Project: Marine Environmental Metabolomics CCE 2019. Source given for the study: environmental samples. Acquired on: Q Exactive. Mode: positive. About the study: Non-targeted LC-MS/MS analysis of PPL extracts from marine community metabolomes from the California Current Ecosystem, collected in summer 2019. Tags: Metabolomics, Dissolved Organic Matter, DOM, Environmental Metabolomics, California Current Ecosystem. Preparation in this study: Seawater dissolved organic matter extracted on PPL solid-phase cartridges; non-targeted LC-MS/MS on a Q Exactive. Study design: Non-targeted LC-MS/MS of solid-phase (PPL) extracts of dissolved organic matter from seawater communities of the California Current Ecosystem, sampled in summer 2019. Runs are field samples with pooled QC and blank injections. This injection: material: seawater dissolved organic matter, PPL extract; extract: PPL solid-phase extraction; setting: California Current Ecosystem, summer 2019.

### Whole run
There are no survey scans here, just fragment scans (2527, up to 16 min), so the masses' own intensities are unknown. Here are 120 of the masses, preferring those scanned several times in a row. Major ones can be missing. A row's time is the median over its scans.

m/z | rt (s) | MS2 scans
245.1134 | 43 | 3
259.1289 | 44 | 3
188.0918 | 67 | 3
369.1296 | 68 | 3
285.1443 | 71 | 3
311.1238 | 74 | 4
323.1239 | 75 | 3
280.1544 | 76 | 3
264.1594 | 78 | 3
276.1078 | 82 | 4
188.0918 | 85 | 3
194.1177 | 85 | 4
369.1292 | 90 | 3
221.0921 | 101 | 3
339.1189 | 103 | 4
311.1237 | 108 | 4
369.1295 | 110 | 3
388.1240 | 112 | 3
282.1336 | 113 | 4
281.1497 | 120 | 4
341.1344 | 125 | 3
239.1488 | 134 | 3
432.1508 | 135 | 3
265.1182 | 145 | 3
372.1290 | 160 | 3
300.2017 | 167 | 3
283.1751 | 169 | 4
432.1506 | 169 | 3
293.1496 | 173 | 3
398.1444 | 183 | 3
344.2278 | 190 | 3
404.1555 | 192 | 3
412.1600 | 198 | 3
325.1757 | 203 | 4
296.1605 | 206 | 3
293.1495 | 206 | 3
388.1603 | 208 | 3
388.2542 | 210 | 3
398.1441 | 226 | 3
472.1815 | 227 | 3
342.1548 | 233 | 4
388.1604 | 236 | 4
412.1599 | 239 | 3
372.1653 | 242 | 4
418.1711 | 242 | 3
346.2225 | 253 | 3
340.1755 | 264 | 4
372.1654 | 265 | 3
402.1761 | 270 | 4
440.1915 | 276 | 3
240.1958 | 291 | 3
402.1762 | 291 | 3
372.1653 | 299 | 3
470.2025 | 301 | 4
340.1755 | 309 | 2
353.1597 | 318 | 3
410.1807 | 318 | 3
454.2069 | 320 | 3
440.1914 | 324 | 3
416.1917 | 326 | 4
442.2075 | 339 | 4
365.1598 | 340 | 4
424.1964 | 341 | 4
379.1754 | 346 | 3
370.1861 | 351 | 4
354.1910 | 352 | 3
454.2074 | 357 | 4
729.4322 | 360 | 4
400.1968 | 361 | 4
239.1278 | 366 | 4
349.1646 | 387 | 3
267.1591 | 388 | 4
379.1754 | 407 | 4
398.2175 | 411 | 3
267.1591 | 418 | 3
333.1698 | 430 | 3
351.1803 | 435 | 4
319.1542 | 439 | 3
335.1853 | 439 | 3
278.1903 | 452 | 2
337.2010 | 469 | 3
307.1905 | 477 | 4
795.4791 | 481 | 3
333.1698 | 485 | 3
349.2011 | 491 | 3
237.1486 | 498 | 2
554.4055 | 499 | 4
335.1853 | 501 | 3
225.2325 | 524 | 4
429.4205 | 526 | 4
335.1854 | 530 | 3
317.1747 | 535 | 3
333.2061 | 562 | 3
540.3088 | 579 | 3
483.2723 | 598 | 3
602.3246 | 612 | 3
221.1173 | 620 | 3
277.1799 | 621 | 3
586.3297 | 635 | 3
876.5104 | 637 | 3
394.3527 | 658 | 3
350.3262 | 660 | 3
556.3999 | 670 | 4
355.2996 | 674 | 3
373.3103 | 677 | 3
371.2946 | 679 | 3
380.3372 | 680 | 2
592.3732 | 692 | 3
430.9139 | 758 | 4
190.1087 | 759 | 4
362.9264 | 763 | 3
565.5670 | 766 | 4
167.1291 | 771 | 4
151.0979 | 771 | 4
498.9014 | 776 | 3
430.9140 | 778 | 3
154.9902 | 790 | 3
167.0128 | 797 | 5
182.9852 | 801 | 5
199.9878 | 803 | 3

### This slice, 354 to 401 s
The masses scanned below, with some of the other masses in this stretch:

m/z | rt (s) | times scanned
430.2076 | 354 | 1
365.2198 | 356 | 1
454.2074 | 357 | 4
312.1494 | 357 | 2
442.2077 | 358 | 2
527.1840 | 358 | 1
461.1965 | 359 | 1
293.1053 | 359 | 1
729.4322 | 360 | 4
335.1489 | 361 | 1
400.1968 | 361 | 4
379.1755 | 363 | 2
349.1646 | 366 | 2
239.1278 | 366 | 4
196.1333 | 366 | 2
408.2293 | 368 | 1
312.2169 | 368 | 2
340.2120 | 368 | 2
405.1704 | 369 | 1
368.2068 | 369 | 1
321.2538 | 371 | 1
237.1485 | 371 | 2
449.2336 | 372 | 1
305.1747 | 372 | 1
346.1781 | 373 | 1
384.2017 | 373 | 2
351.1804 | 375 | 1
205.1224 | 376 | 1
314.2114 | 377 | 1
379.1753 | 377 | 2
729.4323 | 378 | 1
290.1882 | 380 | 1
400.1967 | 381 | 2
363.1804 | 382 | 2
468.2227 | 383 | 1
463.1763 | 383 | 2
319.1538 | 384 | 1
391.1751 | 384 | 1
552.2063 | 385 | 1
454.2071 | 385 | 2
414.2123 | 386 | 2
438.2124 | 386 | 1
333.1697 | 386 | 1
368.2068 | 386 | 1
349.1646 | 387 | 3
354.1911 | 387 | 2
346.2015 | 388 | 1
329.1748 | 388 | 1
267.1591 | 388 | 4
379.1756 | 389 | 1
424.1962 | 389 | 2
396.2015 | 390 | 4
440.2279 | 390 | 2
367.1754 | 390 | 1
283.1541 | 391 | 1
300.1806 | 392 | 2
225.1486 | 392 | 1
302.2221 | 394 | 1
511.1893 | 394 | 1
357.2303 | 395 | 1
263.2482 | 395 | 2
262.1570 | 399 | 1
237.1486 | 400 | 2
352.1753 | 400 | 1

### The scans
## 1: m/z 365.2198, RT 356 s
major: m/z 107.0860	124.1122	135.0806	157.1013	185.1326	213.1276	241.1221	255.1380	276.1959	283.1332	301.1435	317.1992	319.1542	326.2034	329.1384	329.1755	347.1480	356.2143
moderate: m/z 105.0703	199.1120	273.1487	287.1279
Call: Likely calcium adduct ion: CaC14H35N3O5+. Confidence 0.62.

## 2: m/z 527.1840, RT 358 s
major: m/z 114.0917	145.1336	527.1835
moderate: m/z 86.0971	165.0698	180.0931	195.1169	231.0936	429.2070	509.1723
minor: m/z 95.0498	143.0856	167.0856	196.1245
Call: Losses from the precursor: H3PO4 to 429.2070. By mass alone: 145.1336 C7H17N2O+, 114.0917 C6H12NO+, 95.0498 C6H7O+, 86.0971 C5H12N+.

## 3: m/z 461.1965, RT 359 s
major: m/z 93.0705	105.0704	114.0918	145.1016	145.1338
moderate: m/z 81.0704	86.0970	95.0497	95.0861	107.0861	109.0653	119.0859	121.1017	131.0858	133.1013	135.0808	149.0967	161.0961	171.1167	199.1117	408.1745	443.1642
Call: By mass alone: 171.1167 C13H15+, 161.0961 C11H13O+, 149.0967 C10H13O+, 145.1338 C7H17N2O+, 135.0808 C9H11O+, 131.0858 C10H11+, 119.0859 C9H11+, 114.0918 C6H12NO+, 109.0653 C7H9O+, 107.0861 C8H11+, 105.0704 C8H9+, 95.0861 C7H11+, 95.0497 C6H7O+, 93.0705 C7H9+, 86.0970 C5H12N+, 81.0704 C6H9+.

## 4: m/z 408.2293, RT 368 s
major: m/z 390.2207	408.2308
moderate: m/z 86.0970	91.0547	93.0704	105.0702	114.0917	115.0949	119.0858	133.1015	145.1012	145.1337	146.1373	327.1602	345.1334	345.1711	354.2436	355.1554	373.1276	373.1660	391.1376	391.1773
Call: Losses from the precursor: H2O to 390.2207. By mass alone: 145.1337 C7H17N2O+, 119.0858 C9H11+, 114.0917 C6H12NO+, 105.0702 C8H9+, 93.0704 C7H9+, 91.0547 C7H7+, 86.0970 C5H12N+.

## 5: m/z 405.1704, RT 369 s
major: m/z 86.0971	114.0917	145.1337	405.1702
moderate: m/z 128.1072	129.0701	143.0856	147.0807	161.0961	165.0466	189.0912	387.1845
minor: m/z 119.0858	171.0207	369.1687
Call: By mass alone: 145.1337 C7H17N2O+, 143.0856 C11H11+, 129.0701 C10H9+, 128.1072 C7H14NO+, 114.0917 C6H12NO+, 86.0971 C5H12N+.

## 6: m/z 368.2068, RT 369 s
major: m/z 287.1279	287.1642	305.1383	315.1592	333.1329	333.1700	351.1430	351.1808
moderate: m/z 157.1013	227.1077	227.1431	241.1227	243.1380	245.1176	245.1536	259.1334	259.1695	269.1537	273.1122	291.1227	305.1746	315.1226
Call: Ion C19H30NO6+, likely [M+NH4]+ of C19H26O6; structure open. Confidence 0.98.
Peaks:
  m/z 351.1808 C19H27O6+ (NH3 lost)
  m/z 333.1700 C19H25O5+ (H2O + NH3 lost)
  m/z 315.1592 C19H23O4+ (2 H2O + NH3 lost)
  m/z 305.1746 C18H25O4+ (CH5NO2 lost)
  m/z 305.1383 C17H21O5+
  m/z 291.1227 C16H19O5+
  m/z 287.1642 C18H23O3+
  m/z 287.1279 C17H19O4+
  m/z 273.1122 C16H17O4+
  m/z 269.1537 C18H21O2+
  m/z 259.1695 C17H23O2+
  m/z 259.1334 C16H19O3+
  m/z 245.1536 C16H21O2+
  m/z 243.1380 C16H19O2+
  m/z 241.1227 C16H17O2+
  m/z 227.1431 C16H19O+
  m/z 157.1013 C12H13+

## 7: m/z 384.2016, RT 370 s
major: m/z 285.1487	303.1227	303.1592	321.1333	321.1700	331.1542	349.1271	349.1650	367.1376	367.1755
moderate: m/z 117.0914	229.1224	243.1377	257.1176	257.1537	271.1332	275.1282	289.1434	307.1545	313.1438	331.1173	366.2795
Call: Ion C19H30NO7+, likely [M+NH4]+ of C19H26O7; structure open. Confidence 0.97.
Peaks:
  m/z 367.1755 C19H27O7+ (NH3 lost)
  m/z 349.1650 C19H25O6+ (H2O + NH3 lost)
  m/z 331.1542 C19H23O5+ (2 H2O + NH3 lost)
  m/z 321.1700 C18H25O5+ (CH5NO2 lost)
  m/z 321.1333 C17H21O6+
  m/z 313.1438 C19H21O4+
  m/z 307.1545 C17H23O5+ (C2H7NO2 lost)
  m/z 303.1592 C18H23O4+
  m/z 303.1227 C17H19O5+
  m/z 289.1434 C17H21O4+
  m/z 285.1487 C18H21O3+
  m/z 275.1282 C16H19O4+
  m/z 271.1332 C17H19O3+
  m/z 257.1537 C17H21O2+
  m/z 257.1176 C16H17O3+
  m/z 243.1377 C16H19O2+
  m/z 117.0914 C6H13O2+

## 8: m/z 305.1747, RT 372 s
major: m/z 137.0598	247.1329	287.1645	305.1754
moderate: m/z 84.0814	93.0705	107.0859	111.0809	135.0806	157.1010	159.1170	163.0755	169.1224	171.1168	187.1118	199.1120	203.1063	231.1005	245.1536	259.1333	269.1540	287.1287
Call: Losses from the precursor: H2O to 287.1645, 2 H2O to 269.1540, C2H6O to 259.1333, C2H4O2 to 245.1536. By mass alone: 171.1168 C13H15+, 169.1224 C10H17O2+, 159.1170 C12H15+, 157.1010 C12H13+, 135.0806 C9H11O+, 111.0809 C7H11O+, 107.0859 C8H11+, 93.0705 C7H9+, 84.0814 C5H10N+.

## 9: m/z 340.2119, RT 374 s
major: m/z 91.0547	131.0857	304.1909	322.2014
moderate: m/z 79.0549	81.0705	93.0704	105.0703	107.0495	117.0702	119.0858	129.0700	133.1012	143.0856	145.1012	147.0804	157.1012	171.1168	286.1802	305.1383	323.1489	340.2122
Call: Ion formula C18H30NO5+; adduct and structure open. Confidence 1.00.
Peaks:
  m/z 340.2122 C18H30NO5+ precursor
  m/z 322.2014 C18H28NO4+ (H2O lost)
  m/z 304.1909 C18H26NO3+ (2 H2O lost)
  m/z 286.1802 C18H24NO2+ (3 H2O lost)
  m/z 171.1168 C13H15+
  m/z 157.1012 C12H13+
  m/z 147.0804 C10H11O+
  m/z 143.0856 C11H11+
  m/z 131.0857 C10H11+
  m/z 129.0700 C10H9+
  m/z 119.0858 C9H11+
  m/z 117.0702 C9H9+
  m/z 107.0495 C7H7O+
  m/z 105.0703 C8H9+
  m/z 93.0704 C7H9+
  m/z 91.0547 C7H7+
  m/z 81.0705 C6H9+
  m/z 79.0549 C6H7+

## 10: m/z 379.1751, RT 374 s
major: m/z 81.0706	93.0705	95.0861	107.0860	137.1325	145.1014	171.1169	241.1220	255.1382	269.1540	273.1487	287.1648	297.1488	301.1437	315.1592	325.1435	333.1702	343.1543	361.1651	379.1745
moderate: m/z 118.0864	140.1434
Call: Ion C20H27O7+, likely [M+H]+ of C20H26O7; structure open. Confidence 0.94.
Peaks:
  m/z 379.1745 C20H27O7+ precursor
  m/z 361.1651 C20H25O6+ (H2O lost)
  m/z 343.1543 C20H23O5+ (2 H2O lost)
  m/z 333.1702 C19H25O5+ (CH2O2 lost)
  m/z 325.1435 C20H21O4+ (3 H2O lost)
  m/z 315.1592 C19H23O4+ (CH2O2 + H2O lost)
  m/z 301.1437 C18H21O4+ (C2H6O3 lost)
  m/z 297.1488 C19H21O3+
  m/z 287.1648 C18H23O3+ (C2H4O4 lost)
  m/z 273.1487 C17H21O3+
  m/z 269.1540 C18H21O2+
  m/z 255.1382 C17H19O2+
  m/z 241.1220 C16H17O2+
  m/z 171.1169 C13H15+
  m/z 137.1325 C10H17+
  m/z 107.0860 C8H11+
  m/z 95.0861 C7H11+
  m/z 93.0705 C7H9+
  m/z 81.0706 C6H9+

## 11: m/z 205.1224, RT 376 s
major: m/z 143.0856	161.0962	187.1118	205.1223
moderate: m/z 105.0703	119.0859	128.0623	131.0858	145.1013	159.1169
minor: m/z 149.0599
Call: Ion formula C13H17O2+; adduct and structure open. Confidence 1.00.
Peaks:
  m/z 205.1223 C13H17O2+ precursor
  m/z 187.1118 C13H15O+ (H2O lost)
  m/z 161.0962 C11H13O+ (C2H4O lost)
  m/z 159.1169 C12H15+ (CH2O2 lost)
  m/z 149.0599 C9H9O2+ (C4H8 lost)
  m/z 143.0856 C11H11+ (C2H6O2 lost)
  m/z 131.0858 C10H11+ (C3H6O2 lost)
  m/z 119.0859 C9H11+ (C4H6O2 lost)
  m/z 105.0703 C8H9+

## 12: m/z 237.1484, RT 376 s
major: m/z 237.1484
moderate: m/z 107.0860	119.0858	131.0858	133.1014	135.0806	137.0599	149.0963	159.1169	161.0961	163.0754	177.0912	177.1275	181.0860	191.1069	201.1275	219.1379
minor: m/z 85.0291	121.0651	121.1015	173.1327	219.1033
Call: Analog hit: parthenolide | C=C1C(=O)OC2C1CCC(C)=CCCC1(C)OC21 | [M+H]+ | delta -12.0000 | -C. 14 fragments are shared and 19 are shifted. That gives C14H20O3 ([M+H]+). Treat the relationship as a lead only.
Peaks:
  m/z 237.1484 C14H21O3+ precursor
  m/z 219.1379 C14H19O2+ (H2O lost)
  m/z 201.1275 C14H17O+ (2 H2O lost)
  m/z 191.1069 C12H15O2+ (C2H6O lost)
  m/z 177.1275 C12H17O+ (C2H4O2 lost)
  m/z 177.0912 C11H13O2+ (C3H8O lost)
  m/z 173.1327 C13H17+ (CH2O2 + H2O lost)
  m/z 163.0754 C10H11O2+ (C4H10O lost)
  m/z 161.0961 C11H13O+ (C3H8O2 lost)
  m/z 159.1169 C12H15+ (C2H6O3 lost)
  m/z 149.0963 C10H13O+ (C4H8O2 lost)
  m/z 137.0599 C8H9O2+
  m/z 135.0806 C9H11O+
  m/z 131.0858 C10H11+
  m/z 121.0651 C8H9O+
  m/z 119.0858 C9H11+
  m/z 107.0860 C8H11+

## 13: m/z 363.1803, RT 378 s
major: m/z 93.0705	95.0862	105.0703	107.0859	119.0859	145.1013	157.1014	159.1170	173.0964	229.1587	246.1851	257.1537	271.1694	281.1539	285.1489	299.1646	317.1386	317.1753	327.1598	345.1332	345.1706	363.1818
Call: Ion formula C20H27O6+; adduct and structure open. Confidence 1.00.
Peaks:
  m/z 363.1818 C20H27O6+ precursor
  m/z 345.1706 C20H25O5+ (H2O lost)
  m/z 327.1598 C20H23O4+ (2 H2O lost)
  m/z 317.1753 C19H25O4+ (CH2O2 lost)
  m/z 317.1386 C18H21O5+ (C2H6O lost)
  m/z 299.1646 C19H23O3+ (CH2O2 + H2O lost)
  m/z 285.1489 C18H21O3+ (C2H6O3 lost)
  m/z 281.1539 C19H21O2+
  m/z 271.1694 C18H23O2+ (C2H4O4 lost)
  m/z 257.1537 C17H21O2+
  m/z 229.1587 C16H21O+
  m/z 173.0964 C12H13O+
  m/z 159.1170 C12H15+
  m/z 157.1014 C12H13+
  m/z 119.0859 C9H11+
  m/z 107.0859 C8H11+
  m/z 105.0703 C8H9+
  m/z 95.0862 C7H11+
  m/z 93.0705 C7H9+

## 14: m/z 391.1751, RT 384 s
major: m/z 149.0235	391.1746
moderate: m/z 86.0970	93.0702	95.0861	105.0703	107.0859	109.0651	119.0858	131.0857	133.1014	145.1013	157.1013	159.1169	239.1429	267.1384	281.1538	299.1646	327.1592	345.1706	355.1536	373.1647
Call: Formula only (level 4): ion C21H27O7+; adduct uncertain.
Peaks:
  m/z 391.1746 C21H27O7+ precursor
  m/z 373.1647 C21H25O6+ (H2O lost)
  m/z 345.1706 C20H25O5+ (CH2O2 lost)
  m/z 327.1592 C20H23O4+ (CH2O2 + H2O lost)
  m/z 299.1646 C19H23O3+ (C2H4O4 lost)
  m/z 281.1538 C19H21O2+
  m/z 267.1384 C18H19O2+
  m/z 239.1429 C17H19O+
  m/z 159.1169 C12H15+
  m/z 157.1013 C12H13+
  m/z 149.0235 C8H5O3+
  m/z 131.0857 C10H11+
  m/z 119.0858 C9H11+
  m/z 109.0651 C7H9O+
  m/z 107.0859 C8H11+
  m/z 105.0703 C8H9+
  m/z 95.0861 C7H11+
  m/z 93.0702 C7H9+

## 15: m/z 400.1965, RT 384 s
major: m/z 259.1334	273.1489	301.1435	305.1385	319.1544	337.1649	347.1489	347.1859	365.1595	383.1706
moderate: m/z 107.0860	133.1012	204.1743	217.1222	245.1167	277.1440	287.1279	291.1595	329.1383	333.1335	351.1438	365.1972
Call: Ion formula C19H30NO8+; adduct and structure open. Confidence 1.00.
Peaks:
  m/z 383.1706 C19H27O8+ (NH3 lost)
  m/z 365.1595 C19H25O7+ (H2O + NH3 lost)
  m/z 351.1438 C18H23O7+
  m/z 347.1489 C19H23O6+ (2 H2O + NH3 lost)
  m/z 337.1649 C18H25O6+ (CH5NO2 lost)
  m/z 333.1335 C18H21O6+
  m/z 329.1383 C19H21O5+
  m/z 319.1544 C18H23O5+
  m/z 305.1385 C17H21O5+
  m/z 301.1435 C18H21O4+
  m/z 291.1595 C17H23O4+
  m/z 287.1279 C17H19O4+
  m/z 277.1440 C16H21O4+
  m/z 273.1489 C17H21O3+
  m/z 259.1334 C16H19O3+
  m/z 217.1222 C14H17O2+
  m/z 204.1743 C14H22N+
  m/z 107.0860 C8H11+

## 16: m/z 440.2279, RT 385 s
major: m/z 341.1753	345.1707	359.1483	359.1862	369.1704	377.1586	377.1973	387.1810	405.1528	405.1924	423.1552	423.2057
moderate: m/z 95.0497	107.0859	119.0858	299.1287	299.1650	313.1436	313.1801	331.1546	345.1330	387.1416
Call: Ion C22H34NO8+, likely [M+NH4]+ of C22H30O8; structure open. Confidence 0.90.
Peaks:
  m/z 405.1924 C22H29O7+ (H2O + NH3 lost)
  m/z 387.1810 C22H27O6+ (2 H2O + NH3 lost)
  m/z 377.1973 C21H29O6+ (CH5NO2 lost)
  m/z 369.1704 C22H25O5+
  m/z 359.1862 C21H27O5+
  m/z 345.1707 C20H25O5+
  m/z 345.1330 C19H21O6+
  m/z 341.1753 C21H25O4+
  m/z 331.1546 C19H23O5+
  m/z 313.1801 C20H25O3+
  m/z 313.1436 C19H21O4+
  m/z 299.1650 C19H23O3+
  m/z 119.0858 C9H11+
  m/z 107.0859 C8H11+
  m/z 95.0497 C6H7O+

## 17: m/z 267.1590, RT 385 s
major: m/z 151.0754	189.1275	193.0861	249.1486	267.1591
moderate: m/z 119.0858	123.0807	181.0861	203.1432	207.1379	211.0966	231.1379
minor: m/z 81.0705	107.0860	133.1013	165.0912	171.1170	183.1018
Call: Ion formula C15H23O4+; adduct and structure open. Confidence 1.00.
Peaks:
  m/z 267.1591 C15H23O4+ precursor
  m/z 249.1486 C15H21O3+ (H2O lost)
  m/z 231.1379 C15H19O2+ (2 H2O lost)
  m/z 211.0966 C11H15O4+ (C4H8 lost)
  m/z 207.1379 C13H19O2+ (C2H4O2 lost)
  m/z 203.1432 C14H19O+ (CH2O2 + H2O lost)
  m/z 193.0861 C11H13O3+ (C4H10O lost)
  m/z 189.1275 C13H17O+ (C2H6O3 lost)
  m/z 183.1018 C10H15O3+ (C5H8O lost)
  m/z 181.0861 C10H13O3+ (C5H10O lost)
  m/z 171.1170 C13H15+
  m/z 165.0912 C10H13O2+
  m/z 151.0754 C9H11O2+
  m/z 123.0807 C8H11O+
  m/z 119.0858 C9H11+
  m/z 107.0860 C8H11+
  m/z 81.0705 C6H9+

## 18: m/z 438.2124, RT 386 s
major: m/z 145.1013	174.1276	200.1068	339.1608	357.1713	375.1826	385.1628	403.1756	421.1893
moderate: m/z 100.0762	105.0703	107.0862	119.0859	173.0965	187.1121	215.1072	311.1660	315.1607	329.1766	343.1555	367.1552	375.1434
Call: Ion formula C22H32NO8+; adduct and structure open. Confidence 1.00.
Peaks:
  m/z 403.1756 C22H27O7+ (H2O + NH3 lost)
  m/z 367.1552 C22H23O5+
  m/z 357.1713 C21H25O5+
  m/z 343.1555 C20H23O5+
  m/z 339.1608 C21H23O4+
  m/z 329.1766 C20H25O4+
  m/z 315.1607 C19H23O4+
  m/z 311.1660 C20H23O3+
  m/z 215.1072 C14H15O2+
  m/z 200.1068 C13H14NO+
  m/z 187.1121 C13H15O+
  m/z 174.1276 C12H16N+
  m/z 173.0965 C12H13O+
  m/z 119.0859 C9H11+
  m/z 107.0862 C8H11+
  m/z 105.0703 C8H9+

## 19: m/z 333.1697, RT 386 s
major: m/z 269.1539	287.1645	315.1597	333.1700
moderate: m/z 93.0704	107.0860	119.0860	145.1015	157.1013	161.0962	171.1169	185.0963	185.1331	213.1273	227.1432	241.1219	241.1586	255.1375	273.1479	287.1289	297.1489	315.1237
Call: Ion formula C19H25O5+; adduct and structure open. Confidence 1.00.
Peaks:
  m/z 333.1700 C19H25O5+ precursor
  m/z 315.1597 C19H23O4+ (H2O lost)
  m/z 297.1489 C19H21O3+ (2 H2O lost)
  m/z 287.1645 C18H23O3+ (CH2O2 lost)
  m/z 287.1289 C17H19O4+ (C2H6O lost)
  m/z 269.1539 C18H21O2+ (CH2O2 + H2O lost)
  m/z 241.1586 C17H21O+ (C2H4O4 lost)
  m/z 241.1219 C16H17O2+ (C3H8O3 lost)
  m/z 227.1432 C16H19O+
  m/z 213.1273 C15H17O+
  m/z 185.1331 C14H17+
  m/z 185.0963 C13H13O+
  m/z 171.1169 C13H15+
  m/z 161.0962 C11H13O+
  m/z 157.1013 C12H13+
  m/z 119.0860 C9H11+
  m/z 107.0860 C8H11+
  m/z 93.0704 C7H9+

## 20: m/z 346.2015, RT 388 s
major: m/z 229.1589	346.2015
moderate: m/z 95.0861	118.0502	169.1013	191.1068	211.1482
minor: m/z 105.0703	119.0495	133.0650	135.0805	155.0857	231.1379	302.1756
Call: Ion formula C20H28NO4+; adduct and structure open. Confidence 0.99.
Peaks:
  m/z 346.2015 C20H28NO4+ precursor
  m/z 302.1756 C18H24NO3+ (C2H4O lost)
  m/z 231.1379 C15H19O2+
  m/z 229.1589 C16H21O+
  m/z 211.1482 C16H19+
  m/z 191.1068 C12H15O2+
  m/z 169.1013 C13H13+
  m/z 155.0857 C12H11+
  m/z 135.0805 C9H11O+
  m/z 133.0650 C9H9O+
  m/z 119.0495 C8H7O+
  m/z 118.0502 C4H8NO3+
  m/z 105.0703 C8H9+
  m/z 95.0861 C7H11+

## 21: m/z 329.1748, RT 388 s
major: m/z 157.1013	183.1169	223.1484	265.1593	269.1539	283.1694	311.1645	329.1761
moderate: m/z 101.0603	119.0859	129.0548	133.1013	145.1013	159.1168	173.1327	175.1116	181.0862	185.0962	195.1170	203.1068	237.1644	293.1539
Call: Ion formula C20H25O4+; adduct and structure open. Confidence 1.00.
Peaks:
  m/z 329.1761 C20H25O4+ precursor
  m/z 311.1645 C20H23O3+ (H2O lost)
  m/z 293.1539 C20H21O2+ (2 H2O lost)
  m/z 283.1694 C19H23O2+ (CH2O2 lost)
  m/z 269.1539 C18H21O2+ (C2H4O2 lost)
  m/z 265.1593 C19H21O+ (CH2O2 + H2O lost)
  m/z 237.1644 C18H21+ (C2H4O4 lost)
  m/z 223.1484 C17H19+
  m/z 203.1068 C13H15O2+
  m/z 195.1170 C15H15+
  m/z 185.0962 C13H13O+
  m/z 183.1169 C14H15+
  m/z 181.0862 C10H13O3+
  m/z 175.1116 C12H15O+
  m/z 173.1327 C13H17+
  m/z 159.1168 C12H15+
  m/z 157.1013 C12H13+
  m/z 129.0548 C6H9O3+
  m/z 119.0859 C9H11+
  m/z 101.0603 C5H9O2+

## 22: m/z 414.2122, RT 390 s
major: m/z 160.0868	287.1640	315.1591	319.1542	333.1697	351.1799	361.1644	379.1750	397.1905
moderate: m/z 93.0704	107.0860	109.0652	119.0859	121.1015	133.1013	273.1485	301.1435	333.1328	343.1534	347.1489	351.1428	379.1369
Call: Ion C20H32NO8+, likely [M+NH4]+ of C20H28O8; structure open. Confidence 0.93.
Peaks:
  m/z 379.1750 C20H27O7+ (H2O + NH3 lost)
  m/z 361.1644 C20H25O6+ (2 H2O + NH3 lost)
  m/z 347.1489 C19H23O6+
  m/z 333.1697 C19H25O5+
  m/z 319.1542 C18H23O5+
  m/z 315.1591 C19H23O4+
  m/z 301.1435 C18H21O4+
  m/z 287.1640 C18H23O3+
  m/z 273.1485 C17H21O3+
  m/z 119.0859 C9H11+
  m/z 109.0652 C7H9O+
  m/z 107.0860 C8H11+
  m/z 93.0704 C7H9+

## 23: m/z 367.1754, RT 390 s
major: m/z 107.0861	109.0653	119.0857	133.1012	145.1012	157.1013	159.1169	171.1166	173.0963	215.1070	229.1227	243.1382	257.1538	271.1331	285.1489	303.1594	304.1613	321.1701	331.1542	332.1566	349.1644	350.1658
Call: Ion C19H27O7+, likely [M+H]+ of C19H26O7; structure open. Confidence 0.98.
Peaks:
  m/z 349.1644 C19H25O6+ (H2O lost)
  m/z 331.1542 C19H23O5+ (2 H2O lost)
  m/z 321.1701 C18H25O5+ (CH2O2 lost)
  m/z 303.1594 C18H23O4+ (CH2O2 + H2O lost)
  m/z 285.1489 C18H21O3+
  m/z 271.1331 C17H19O3+
  m/z 257.1538 C17H21O2+
  m/z 243.1382 C16H19O2+
  m/z 229.1227 C15H17O2+
  m/z 215.1070 C14H15O2+
  m/z 173.0963 C12H13O+
  m/z 171.1166 C13H15+
  m/z 159.1169 C12H15+
  m/z 157.1013 C12H13+
  m/z 119.0857 C9H11+
  m/z 109.0653 C7H9O+
  m/z 107.0861 C8H11+

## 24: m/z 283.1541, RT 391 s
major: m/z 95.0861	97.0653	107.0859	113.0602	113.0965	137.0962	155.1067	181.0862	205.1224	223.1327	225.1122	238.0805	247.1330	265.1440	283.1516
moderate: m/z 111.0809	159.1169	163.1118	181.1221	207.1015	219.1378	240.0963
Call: Ion formula C15H23O5+; adduct and structure open. Confidence 1.00.
Peaks:
  m/z 283.1516 C15H23O5+ precursor
  m/z 265.1440 C15H21O4+ (H2O lost)
  m/z 247.1330 C15H19O3+ (2 H2O lost)
  m/z 225.1122 C12H17O4+ (C3H6O lost)
  m/z 223.1327 C13H19O3+ (C2H4O2 lost)
  m/z 219.1378 C14H19O2+ (CH2O2 + H2O lost)
  m/z 207.1015 C12H15O3+ (C3H8O2 lost)
  m/z 205.1224 C13H17O2+ (C2H6O3 lost)
  m/z 181.1221 C11H17O2+
  m/z 181.0862 C10H13O3+
  m/z 163.1118 C11H15O+
  m/z 159.1169 C12H15+
  m/z 155.1067 C9H15O2+
  m/z 137.0962 C9H13O+
  m/z 113.0965 C7H13O+
  m/z 113.0602 C6H9O2+
  m/z 111.0809 C7H11O+
  m/z 107.0859 C8H11+
  m/z 97.0653 C6H9O+
  m/z 95.0861 C7H11+

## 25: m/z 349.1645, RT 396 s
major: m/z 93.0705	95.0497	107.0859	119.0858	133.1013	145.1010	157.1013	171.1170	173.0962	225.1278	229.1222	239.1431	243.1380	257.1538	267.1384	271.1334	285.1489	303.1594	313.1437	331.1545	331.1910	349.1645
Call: Appears at about the same time as scan 23, and the two masses fit one molecule, C19H26O7, as [M+H]+ there and [M+H-H2O]+ here. That would make the ion C19H25O6+.
Peaks:
  m/z 349.1645 C19H25O6+ precursor
  m/z 331.1545 C19H23O5+ (H2O lost)
  m/z 313.1437 C19H21O4+ (2 H2O lost)
  m/z 303.1594 C18H23O4+ (CH2O2 lost)
  m/z 285.1489 C18H21O3+ (CH2O2 + H2O lost)
  m/z 271.1334 C17H19O3+ (C2H6O3 lost)
  m/z 267.1384 C18H19O2+
  m/z 257.1538 C17H21O2+ (C2H4O4 lost)
  m/z 243.1380 C16H19O2+
  m/z 239.1431 C17H19O+
  m/z 229.1222 C15H17O2+
  m/z 225.1278 C16H17O+
  m/z 173.0962 C12H13O+
  m/z 171.1170 C13H15+
  m/z 157.1013 C12H13+
  m/z 119.0858 C9H11+
  m/z 107.0859 C8H11+
  m/z 95.0497 C6H7O+
  m/z 93.0705 C7H9+

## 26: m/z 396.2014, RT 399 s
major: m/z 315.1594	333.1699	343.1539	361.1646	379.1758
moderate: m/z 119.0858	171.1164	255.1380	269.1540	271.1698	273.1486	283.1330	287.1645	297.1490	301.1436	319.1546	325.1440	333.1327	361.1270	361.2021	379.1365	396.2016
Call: Ion C20H30NO7+, likely [M+NH4]+ of C20H26O7; structure open. Confidence 0.96.
Peaks:
  m/z 396.2016 C20H30NO7+ precursor
  m/z 379.1758 C20H27O7+ (NH3 lost)
  m/z 361.1646 C20H25O6+ (H2O + NH3 lost)
  m/z 343.1539 C20H23O5+ (2 H2O + NH3 lost)
  m/z 333.1699 C19H25O5+ (CH5NO2 lost)
  m/z 325.1440 C20H21O4+
  m/z 319.1546 C18H23O5+ (C2H7NO2 lost)
  m/z 315.1594 C19H23O4+
  m/z 301.1436 C18H21O4+
  m/z 297.1490 C19H21O3+
  m/z 287.1645 C18H23O3+
  m/z 283.1330 C18H19O3+
  m/z 273.1486 C17H21O3+
  m/z 271.1698 C18H23O2+
  m/z 269.1540 C18H21O2+
  m/z 255.1380 C17H19O2+
  m/z 171.1164 C13H15+
  m/z 119.0858 C9H11+

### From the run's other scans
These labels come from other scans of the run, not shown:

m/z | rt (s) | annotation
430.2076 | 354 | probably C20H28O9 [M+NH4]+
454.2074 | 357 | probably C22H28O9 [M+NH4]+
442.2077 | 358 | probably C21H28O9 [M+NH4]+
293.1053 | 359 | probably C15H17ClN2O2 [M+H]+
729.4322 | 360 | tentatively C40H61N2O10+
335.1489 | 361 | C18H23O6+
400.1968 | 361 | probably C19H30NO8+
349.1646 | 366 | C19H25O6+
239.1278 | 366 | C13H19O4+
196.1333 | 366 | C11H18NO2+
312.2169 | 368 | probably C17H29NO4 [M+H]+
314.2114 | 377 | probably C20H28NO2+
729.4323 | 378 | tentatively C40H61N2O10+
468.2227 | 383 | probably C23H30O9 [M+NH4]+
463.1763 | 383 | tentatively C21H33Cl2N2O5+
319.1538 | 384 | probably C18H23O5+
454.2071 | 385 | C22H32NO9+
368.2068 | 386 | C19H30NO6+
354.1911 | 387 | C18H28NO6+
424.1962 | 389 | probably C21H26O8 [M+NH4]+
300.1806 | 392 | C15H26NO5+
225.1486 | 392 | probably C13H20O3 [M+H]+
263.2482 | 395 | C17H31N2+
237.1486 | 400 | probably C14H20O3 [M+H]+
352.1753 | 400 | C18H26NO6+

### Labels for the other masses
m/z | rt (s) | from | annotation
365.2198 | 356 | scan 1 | probably a calcium adduct ion
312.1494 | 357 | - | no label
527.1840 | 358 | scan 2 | no label
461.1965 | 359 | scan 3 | no label
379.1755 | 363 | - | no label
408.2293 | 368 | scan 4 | no label
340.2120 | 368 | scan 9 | C18H30NO5+
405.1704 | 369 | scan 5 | no label
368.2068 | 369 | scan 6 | probably C19H26O6 [M+NH4]+
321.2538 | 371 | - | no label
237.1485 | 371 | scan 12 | probably C14H20O3 [M+H]+
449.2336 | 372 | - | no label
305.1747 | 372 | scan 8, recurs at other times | no label (perhaps background, or a peak's tail)
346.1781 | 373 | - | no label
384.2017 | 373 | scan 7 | probably C19H26O7 [M+NH4]+
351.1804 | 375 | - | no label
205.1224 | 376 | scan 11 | C13H17O2+
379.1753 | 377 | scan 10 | probably C20H26O7 [M+H]+
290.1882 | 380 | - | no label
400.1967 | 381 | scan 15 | C19H30NO8+
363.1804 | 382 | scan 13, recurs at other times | C20H27O6+ (perhaps background, or a peak's tail)
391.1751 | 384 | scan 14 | C21H27O7+
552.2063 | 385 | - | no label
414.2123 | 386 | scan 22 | probably C20H28O8 [M+NH4]+
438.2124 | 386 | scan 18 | C22H32NO8+
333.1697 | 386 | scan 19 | C19H25O5+
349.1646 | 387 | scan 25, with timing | probably [M+H-H2O]+ of the molecule that gives 367.1754 (C19H26O7)
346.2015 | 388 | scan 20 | C20H28NO4+
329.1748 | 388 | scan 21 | C20H25O4+
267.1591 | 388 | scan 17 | C15H23O4+
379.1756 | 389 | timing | probably [M+H-H2O]+ of the molecule that gives 414.2123 (C20H28O8)
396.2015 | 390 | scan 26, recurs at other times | probably C20H26O7 [M+NH4]+ (perhaps background, or a peak's tail)
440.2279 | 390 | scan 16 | probably C22H30O8 [M+NH4]+
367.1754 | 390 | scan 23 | probably C19H26O7 [M+H]+
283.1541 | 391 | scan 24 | C15H23O5+
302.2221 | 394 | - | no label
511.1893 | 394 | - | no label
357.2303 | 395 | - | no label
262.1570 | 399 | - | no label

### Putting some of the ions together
- At 386 s, 2 masses probably come from one molecule, C20H28O8: 414.2123 [M+NH4]+ and 379.1756 [M+H-H2O]+.
- At 390 s, 2 masses probably come from one molecule, C19H26O7: 367.1754 [M+H]+ and 349.1646 [M+H-H2O]+.